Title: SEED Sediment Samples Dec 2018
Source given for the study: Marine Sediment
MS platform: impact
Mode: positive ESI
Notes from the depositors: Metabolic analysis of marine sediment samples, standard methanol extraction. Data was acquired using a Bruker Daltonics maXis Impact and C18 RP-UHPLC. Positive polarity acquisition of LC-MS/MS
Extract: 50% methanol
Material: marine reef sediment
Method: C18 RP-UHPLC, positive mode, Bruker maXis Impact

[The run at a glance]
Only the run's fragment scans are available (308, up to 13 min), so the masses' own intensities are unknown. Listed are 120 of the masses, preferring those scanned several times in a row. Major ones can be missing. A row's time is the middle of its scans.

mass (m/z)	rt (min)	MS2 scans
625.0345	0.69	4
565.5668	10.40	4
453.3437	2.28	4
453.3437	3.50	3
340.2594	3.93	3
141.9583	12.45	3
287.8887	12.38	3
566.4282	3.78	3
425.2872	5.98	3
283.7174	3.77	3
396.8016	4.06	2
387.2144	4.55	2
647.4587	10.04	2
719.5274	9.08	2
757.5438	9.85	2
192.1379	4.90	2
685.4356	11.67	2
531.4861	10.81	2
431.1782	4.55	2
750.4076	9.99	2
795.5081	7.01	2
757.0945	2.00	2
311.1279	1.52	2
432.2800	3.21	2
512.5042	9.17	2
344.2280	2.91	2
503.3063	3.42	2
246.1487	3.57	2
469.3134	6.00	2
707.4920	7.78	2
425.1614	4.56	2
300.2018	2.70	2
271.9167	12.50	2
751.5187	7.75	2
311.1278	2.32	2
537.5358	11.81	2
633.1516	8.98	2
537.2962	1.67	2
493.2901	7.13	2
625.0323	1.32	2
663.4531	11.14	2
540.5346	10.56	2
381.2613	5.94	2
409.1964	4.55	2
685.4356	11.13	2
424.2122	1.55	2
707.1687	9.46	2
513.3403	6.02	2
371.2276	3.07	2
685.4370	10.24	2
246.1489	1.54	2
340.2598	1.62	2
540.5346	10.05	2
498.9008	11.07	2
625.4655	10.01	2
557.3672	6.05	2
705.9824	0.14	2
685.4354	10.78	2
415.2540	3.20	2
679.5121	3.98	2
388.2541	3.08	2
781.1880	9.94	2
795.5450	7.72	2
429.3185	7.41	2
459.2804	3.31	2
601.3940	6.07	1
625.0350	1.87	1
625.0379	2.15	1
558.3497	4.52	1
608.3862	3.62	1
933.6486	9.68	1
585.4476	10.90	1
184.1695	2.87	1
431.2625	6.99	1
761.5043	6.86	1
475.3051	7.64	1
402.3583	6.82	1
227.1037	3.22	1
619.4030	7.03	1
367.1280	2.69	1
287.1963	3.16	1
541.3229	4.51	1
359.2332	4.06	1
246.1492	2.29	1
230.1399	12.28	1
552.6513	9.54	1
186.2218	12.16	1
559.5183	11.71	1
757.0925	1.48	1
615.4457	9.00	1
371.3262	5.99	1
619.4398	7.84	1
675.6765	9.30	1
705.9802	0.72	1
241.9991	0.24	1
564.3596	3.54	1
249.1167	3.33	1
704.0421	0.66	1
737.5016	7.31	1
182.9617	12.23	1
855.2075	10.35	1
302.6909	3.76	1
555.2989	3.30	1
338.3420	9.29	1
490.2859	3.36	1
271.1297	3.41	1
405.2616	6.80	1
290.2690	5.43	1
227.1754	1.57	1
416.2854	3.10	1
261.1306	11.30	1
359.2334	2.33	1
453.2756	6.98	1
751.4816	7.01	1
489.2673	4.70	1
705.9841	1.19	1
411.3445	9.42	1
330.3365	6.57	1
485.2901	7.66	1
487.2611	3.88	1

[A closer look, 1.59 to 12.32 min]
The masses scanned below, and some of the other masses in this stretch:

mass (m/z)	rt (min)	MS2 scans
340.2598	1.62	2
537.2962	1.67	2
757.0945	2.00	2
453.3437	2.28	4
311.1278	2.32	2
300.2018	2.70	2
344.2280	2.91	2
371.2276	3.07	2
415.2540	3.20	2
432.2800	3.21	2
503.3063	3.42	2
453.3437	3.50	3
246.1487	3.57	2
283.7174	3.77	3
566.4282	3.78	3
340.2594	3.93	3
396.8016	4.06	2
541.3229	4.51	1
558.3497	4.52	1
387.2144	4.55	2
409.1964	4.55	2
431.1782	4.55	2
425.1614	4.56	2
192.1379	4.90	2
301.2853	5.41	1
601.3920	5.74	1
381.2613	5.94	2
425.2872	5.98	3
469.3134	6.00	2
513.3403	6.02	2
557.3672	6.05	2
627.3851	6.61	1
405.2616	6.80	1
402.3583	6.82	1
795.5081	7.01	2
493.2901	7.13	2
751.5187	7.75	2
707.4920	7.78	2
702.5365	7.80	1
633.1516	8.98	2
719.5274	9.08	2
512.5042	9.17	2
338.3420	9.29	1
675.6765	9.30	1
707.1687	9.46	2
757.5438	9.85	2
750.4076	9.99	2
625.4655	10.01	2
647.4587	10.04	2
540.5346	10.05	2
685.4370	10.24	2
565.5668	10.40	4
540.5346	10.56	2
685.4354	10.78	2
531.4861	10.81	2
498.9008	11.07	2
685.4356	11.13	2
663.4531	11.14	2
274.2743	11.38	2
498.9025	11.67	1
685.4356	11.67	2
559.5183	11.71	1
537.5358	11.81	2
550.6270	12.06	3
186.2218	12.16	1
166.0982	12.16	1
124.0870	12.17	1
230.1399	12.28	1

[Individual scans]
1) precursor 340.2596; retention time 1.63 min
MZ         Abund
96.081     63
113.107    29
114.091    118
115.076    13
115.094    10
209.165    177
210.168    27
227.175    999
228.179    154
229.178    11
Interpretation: Best ion formula, uncertain: C18H34N3O3+. Confidence 0.66.
Peaks: 227.175 C12H23N2O2+ | 209.165 C12H21N2O+ | 114.091 C6H12NO+ | 96.081 C6H10N+
Chance of each structure for C18H33N3O3 [M+H]+: O=C1CCCCCNC(=O)CCCCCNC(=O)CCCCCN1 (0.45) | not listed (0.55)

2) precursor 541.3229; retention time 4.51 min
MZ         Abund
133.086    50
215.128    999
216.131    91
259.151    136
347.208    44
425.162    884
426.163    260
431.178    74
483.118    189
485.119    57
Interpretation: The ion is C25H49O12+. This scan alone may not settle the call. Some main peaks are unassigned, so the spectrum may be mixed.

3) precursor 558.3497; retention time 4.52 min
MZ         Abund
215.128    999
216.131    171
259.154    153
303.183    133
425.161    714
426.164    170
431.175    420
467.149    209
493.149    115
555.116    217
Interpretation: Best ion formula, uncertain: C25H52NO12+. This scan alone may not settle the call. Some main peaks are unassigned, so the spectrum may be mixed.

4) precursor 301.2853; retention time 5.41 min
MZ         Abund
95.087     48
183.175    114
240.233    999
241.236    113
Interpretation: [M+H]+ of C17H36N2O2; probably lauramidopropyl dimethylamine oxide, CCCCCCCCCCCC(=O)NCCC[N+](C)(C)[O-] or a near isomer. Confidence 0.76. Class: Fatty Acyls.
Peaks: 240.233 C15H30NO+

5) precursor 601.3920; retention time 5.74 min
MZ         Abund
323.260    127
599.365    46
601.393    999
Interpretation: Best ion formula, uncertain: C38H54N2O2P+. This scan alone may not settle the call. Confidence 0.78.

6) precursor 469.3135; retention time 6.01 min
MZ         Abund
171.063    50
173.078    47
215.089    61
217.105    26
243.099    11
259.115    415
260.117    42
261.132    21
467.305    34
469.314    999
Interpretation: Tentative formulas, best first: C24H46NaO7+, score 0.44. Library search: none.

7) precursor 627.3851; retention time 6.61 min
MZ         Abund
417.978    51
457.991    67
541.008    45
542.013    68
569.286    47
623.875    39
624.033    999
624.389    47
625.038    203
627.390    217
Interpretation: Best ion formula, uncertain: C33H51N6O6+. This scan alone may not settle the call. Some main peaks are unassigned, so the spectrum may be mixed.

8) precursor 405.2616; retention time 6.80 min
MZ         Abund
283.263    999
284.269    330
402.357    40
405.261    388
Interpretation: Tentatively misoprostol, CCCCC(C)(O)CC=CC1C(O)CC(=O)C1CCCCCCC(=O)OC (C22H38O5, [M+Na]+). Confidence 0.58.
Peaks: 405.261 C22H38NaO5+ (precursor) | 283.263 C18H35O2+
Chance of each structure for C22H38O5 [M+Na]+: misoprostol, CCCCC(C)(O)CC=CC1C(O)CC(=O)C1CCCCCCC(=O)OC (0.58) | not listed (0.42)

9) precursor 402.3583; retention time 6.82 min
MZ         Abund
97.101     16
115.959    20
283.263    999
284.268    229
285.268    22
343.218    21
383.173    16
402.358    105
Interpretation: [M]+ of C23H48NO4; probably 2-hexadecanoyloxyethyl-bis(2-hydroxyethyl)-methylazanium, CCCCCCCCCCCCCCCC(=O)OCC[N+](C)(CCO)CCO or a near isomer. Confidence 0.70.
Peaks: 402.358 C23H48NO4+ (precursor) | 283.263 C18H35O2+

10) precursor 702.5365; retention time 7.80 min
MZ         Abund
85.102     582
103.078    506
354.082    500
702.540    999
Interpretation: The ion is C35H76NO12+. This scan alone may not settle the call.

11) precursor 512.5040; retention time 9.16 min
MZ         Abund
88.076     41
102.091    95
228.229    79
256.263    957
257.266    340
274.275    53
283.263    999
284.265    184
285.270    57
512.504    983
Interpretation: The ion is C32H66NO3+. Confidence 0.99.
Peaks: 512.504 C32H66NO3+ (precursor) | 283.263 C18H35O2+ | 274.275 C16H36NO2+ | 256.263 C16H34NO+ | 102.091 C5H12NO+ | 88.076 C4H10NO+

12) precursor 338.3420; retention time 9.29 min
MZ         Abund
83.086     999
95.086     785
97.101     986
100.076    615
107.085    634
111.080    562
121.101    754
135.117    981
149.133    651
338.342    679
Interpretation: The ion is C22H44NO+. Confidence 1.00. Class: Fatty Acyls.
Peaks: 338.342 C22H44NO+ (precursor) | 149.133 C11H17+ | 135.117 C10H15+ | 121.101 C9H13+ | 111.080 C7H11O+ | 107.085 C8H11+ | 100.076 C5H10NO+ | 97.101 C7H13+ | 95.086 C7H11+ | 83.086 C6H11+

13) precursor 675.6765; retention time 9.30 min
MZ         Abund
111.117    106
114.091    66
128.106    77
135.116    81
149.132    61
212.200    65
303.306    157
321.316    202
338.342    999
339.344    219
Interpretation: The ion is C44H87N2O2+. Confidence 0.99. Class: Fatty Acyls.
Peaks: 338.342 C22H44NO+ | 321.316 C22H41O+ | 212.200 C13H26NO+ | 149.132 C11H17+ | 135.116 C10H15+ | 128.106 C7H14NO+ | 114.091 C6H12NO+ | 111.117 C8H15+

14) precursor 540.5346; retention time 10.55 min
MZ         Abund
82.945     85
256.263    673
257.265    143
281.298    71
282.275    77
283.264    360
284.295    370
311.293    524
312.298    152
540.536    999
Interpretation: The ion is C34H70NO3+. Confidence 0.99.
Peaks: 540.536 C34H70NO3+ (precursor) | 284.295 C18H38NO+ | 283.264 C18H35O2+ | 256.263 C16H34NO+

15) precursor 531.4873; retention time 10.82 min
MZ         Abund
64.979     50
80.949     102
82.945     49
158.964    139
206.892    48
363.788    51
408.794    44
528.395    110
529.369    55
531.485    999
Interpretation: Best ion formula, uncertain: C32H64N2NaO2+. Another ion of the same compound would help confirm this.

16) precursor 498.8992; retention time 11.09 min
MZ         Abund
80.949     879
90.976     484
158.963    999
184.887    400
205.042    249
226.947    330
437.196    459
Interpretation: Likely salt cluster ion. Confidence 0.80.

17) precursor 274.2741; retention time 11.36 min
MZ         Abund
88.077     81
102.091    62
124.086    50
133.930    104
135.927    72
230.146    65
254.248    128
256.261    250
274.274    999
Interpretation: The ion is C16H36NO2+.

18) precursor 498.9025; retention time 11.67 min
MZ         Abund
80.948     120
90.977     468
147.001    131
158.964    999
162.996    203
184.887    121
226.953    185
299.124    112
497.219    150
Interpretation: Likely salt cluster ion. Confidence 0.80.

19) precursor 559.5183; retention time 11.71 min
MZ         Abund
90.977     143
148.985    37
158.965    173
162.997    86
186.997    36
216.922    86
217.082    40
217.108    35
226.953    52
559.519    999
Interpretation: Likely inorganic or metal-containing ion. Confidence 0.80.

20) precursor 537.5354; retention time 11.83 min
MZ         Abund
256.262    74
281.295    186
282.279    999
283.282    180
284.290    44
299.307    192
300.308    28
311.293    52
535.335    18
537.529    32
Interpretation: Tentatively N-[2-(hexadecanoylamino)ethyl]hexadecanamide, CCCCCCCCCCCCCCCC(=O)NCCNC(=O)CCCCCCCCCCCCCCC or a related isomer (C34H68N2O2, [M+H]+). Confidence 0.68. Class: Fatty Acyls.
Peaks: 537.529 C34H69N2O2+ (precursor) | 311.293 C20H39O2+ | 299.307 C18H39N2O+ | 282.279 C18H36NO+ | 281.295 C18H37N2+

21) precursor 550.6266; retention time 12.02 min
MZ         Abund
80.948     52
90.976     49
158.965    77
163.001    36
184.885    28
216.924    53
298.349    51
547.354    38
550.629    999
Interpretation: Likely inorganic or metal-containing ion. Confidence 0.80.

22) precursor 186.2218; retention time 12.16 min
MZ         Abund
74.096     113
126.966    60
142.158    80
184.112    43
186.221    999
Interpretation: The ion is C12H28N+. Confidence 1.00. Class: Organonitrogen compounds.
Peaks: 186.221 C12H28N+ (precursor) | 142.158 C9H20N+ | 74.096 C4H12N+

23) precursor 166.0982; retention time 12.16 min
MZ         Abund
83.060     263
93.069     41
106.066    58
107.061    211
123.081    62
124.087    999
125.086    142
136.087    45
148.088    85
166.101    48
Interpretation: Ion C8H12N3O+, likely [M+H]+ of C8H11N3O; structure open. Confidence 0.98.
Peaks: 148.088 C8H10N3+ | 136.087 C7H10N3+ | 124.087 C6H10N3+ | 107.061 C6H7N2+ | 83.060 C4H7N2+

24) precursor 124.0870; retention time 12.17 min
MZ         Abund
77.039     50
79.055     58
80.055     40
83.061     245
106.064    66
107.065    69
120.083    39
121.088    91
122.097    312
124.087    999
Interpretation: The ion is C6H10N3+.

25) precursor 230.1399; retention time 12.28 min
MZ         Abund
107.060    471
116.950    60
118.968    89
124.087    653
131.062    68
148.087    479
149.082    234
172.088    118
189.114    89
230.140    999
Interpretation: The ion is C12H16N5+. Confidence 1.00. Class: Diazines.
Peaks: 230.140 C12H16N5+ (precursor) | 189.114 C10H13N4+ | 149.082 C7H9N4+ | 148.087 C8H10N3+ | 124.087 C6H10N3+ | 107.060 C6H7N2+

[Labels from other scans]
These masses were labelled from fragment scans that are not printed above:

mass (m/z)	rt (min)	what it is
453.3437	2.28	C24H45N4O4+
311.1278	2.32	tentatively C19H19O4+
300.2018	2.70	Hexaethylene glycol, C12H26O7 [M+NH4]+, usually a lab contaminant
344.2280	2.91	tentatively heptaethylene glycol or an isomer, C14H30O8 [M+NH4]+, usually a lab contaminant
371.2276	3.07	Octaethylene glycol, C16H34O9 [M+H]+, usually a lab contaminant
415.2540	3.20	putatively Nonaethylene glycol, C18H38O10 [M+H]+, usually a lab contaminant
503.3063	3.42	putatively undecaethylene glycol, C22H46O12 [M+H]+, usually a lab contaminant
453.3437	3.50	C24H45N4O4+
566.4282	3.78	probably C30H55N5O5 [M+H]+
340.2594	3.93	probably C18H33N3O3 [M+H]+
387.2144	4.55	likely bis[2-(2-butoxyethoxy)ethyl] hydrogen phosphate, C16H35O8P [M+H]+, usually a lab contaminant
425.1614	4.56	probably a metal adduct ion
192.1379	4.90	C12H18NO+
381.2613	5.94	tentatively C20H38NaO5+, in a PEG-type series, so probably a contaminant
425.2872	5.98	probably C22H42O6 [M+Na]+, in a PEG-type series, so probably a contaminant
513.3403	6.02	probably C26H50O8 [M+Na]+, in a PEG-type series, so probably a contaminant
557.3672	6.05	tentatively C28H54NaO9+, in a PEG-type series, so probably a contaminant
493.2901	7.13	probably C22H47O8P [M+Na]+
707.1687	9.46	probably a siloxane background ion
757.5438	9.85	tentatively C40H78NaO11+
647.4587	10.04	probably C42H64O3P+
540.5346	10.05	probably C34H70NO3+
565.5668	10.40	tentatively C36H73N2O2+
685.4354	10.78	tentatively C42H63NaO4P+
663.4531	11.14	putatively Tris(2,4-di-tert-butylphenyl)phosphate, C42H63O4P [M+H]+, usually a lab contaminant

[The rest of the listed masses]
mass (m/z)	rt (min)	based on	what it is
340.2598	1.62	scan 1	tentatively C18H34N3O3+
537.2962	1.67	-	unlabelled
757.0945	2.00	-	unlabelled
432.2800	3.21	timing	probably [M+NH4]+ of the molecule that gives 415.2540 (putatively Nonaethylene glycol), usually a lab contaminant
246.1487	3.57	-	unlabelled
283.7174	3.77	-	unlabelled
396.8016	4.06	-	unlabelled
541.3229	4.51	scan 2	probably C25H49O12+ (the spectrum may be mixed)
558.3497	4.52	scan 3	tentatively C25H52NO12+ (the spectrum may be mixed)
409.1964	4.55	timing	probably [M+Na]+ of the molecule that gives 387.2144 (C16H35O8P), usually a lab contaminant
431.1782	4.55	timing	probably [M+2Na-H]+ of the molecule that gives 387.2144 (C16H35O8P), usually a lab contaminant
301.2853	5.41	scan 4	likely lauramidopropyl dimethylamine oxide or an isomer, C17H36N2O2 [M+H]+, usually a lab contaminant
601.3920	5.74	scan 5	tentatively C38H54N2O2P+
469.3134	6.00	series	probably an ethoxylated polymer, in a series with steps of C2H4O
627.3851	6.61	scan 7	tentatively C33H51N6O6+ (the spectrum may be mixed)
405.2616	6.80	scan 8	tentatively misoprostol, C22H38O5 [M+Na]+
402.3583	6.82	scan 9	likely 2-hexadecanoyloxyethyl-bis(2-hydroxyethyl)-methylazanium or an isomer, C23H48NO4 [M]+, usually a lab contaminant
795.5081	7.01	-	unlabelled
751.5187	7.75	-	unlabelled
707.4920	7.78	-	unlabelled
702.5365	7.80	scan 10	probably C35H76NO12+
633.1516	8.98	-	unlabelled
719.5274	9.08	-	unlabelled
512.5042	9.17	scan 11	C32H66NO3+
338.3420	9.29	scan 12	C22H44NO+
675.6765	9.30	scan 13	C44H87N2O2+
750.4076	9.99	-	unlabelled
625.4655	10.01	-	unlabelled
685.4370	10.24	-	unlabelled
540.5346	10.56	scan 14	C34H70NO3+
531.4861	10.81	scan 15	tentatively C32H64N2NaO2+
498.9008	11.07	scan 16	probably a salt cluster ion
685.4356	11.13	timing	probably [M+Na]+ of the molecule that gives 663.4531 (putatively Tris(2,4-di-tert-butylphenyl)phosphate), usually a lab contaminant
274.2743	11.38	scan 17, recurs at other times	probably C16H36NO2+ (perhaps background, or a peak's tail)
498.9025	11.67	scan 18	probably a salt cluster ion
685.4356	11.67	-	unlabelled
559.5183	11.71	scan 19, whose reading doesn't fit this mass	unlabelled
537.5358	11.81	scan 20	tentatively N-[2-(hexadecanoylamino)ethyl]hexadecanamide or an isomer, C34H68N2O2 [M+H]+, usually a lab contaminant
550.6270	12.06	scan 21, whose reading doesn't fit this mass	unlabelled
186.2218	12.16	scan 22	C12H28N+
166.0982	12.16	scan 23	probably C8H11N3O [M+H]+
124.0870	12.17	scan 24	probably C6H10N3+
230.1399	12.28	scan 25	C12H16N5+

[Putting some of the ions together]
- At 3.20 min, 2 masses probably come from one molecule, putatively Nonaethylene glycol (C18H38O10), usually a lab contaminant: 415.2540 [M+H]+ and 432.2800 [M+NH4]+.
- At 4.55 min, 3 masses probably come from one molecule, likely bis[2-(2-butoxyethoxy)ethyl] hydrogen phosphate (C16H35O8P), usually a lab contaminant: 387.2144 [M+H]+, 409.1964 [M+Na]+ and 431.1782 [M+2Na-H]+.
- At 11.14 min, 2 masses probably come from one molecule, putatively Tris(2,4-di-tert-butylphenyl)phosphate (C42H63O4P), usually a lab contaminant: 663.4531 [M+H]+ and 685.4356 [M+Na]+.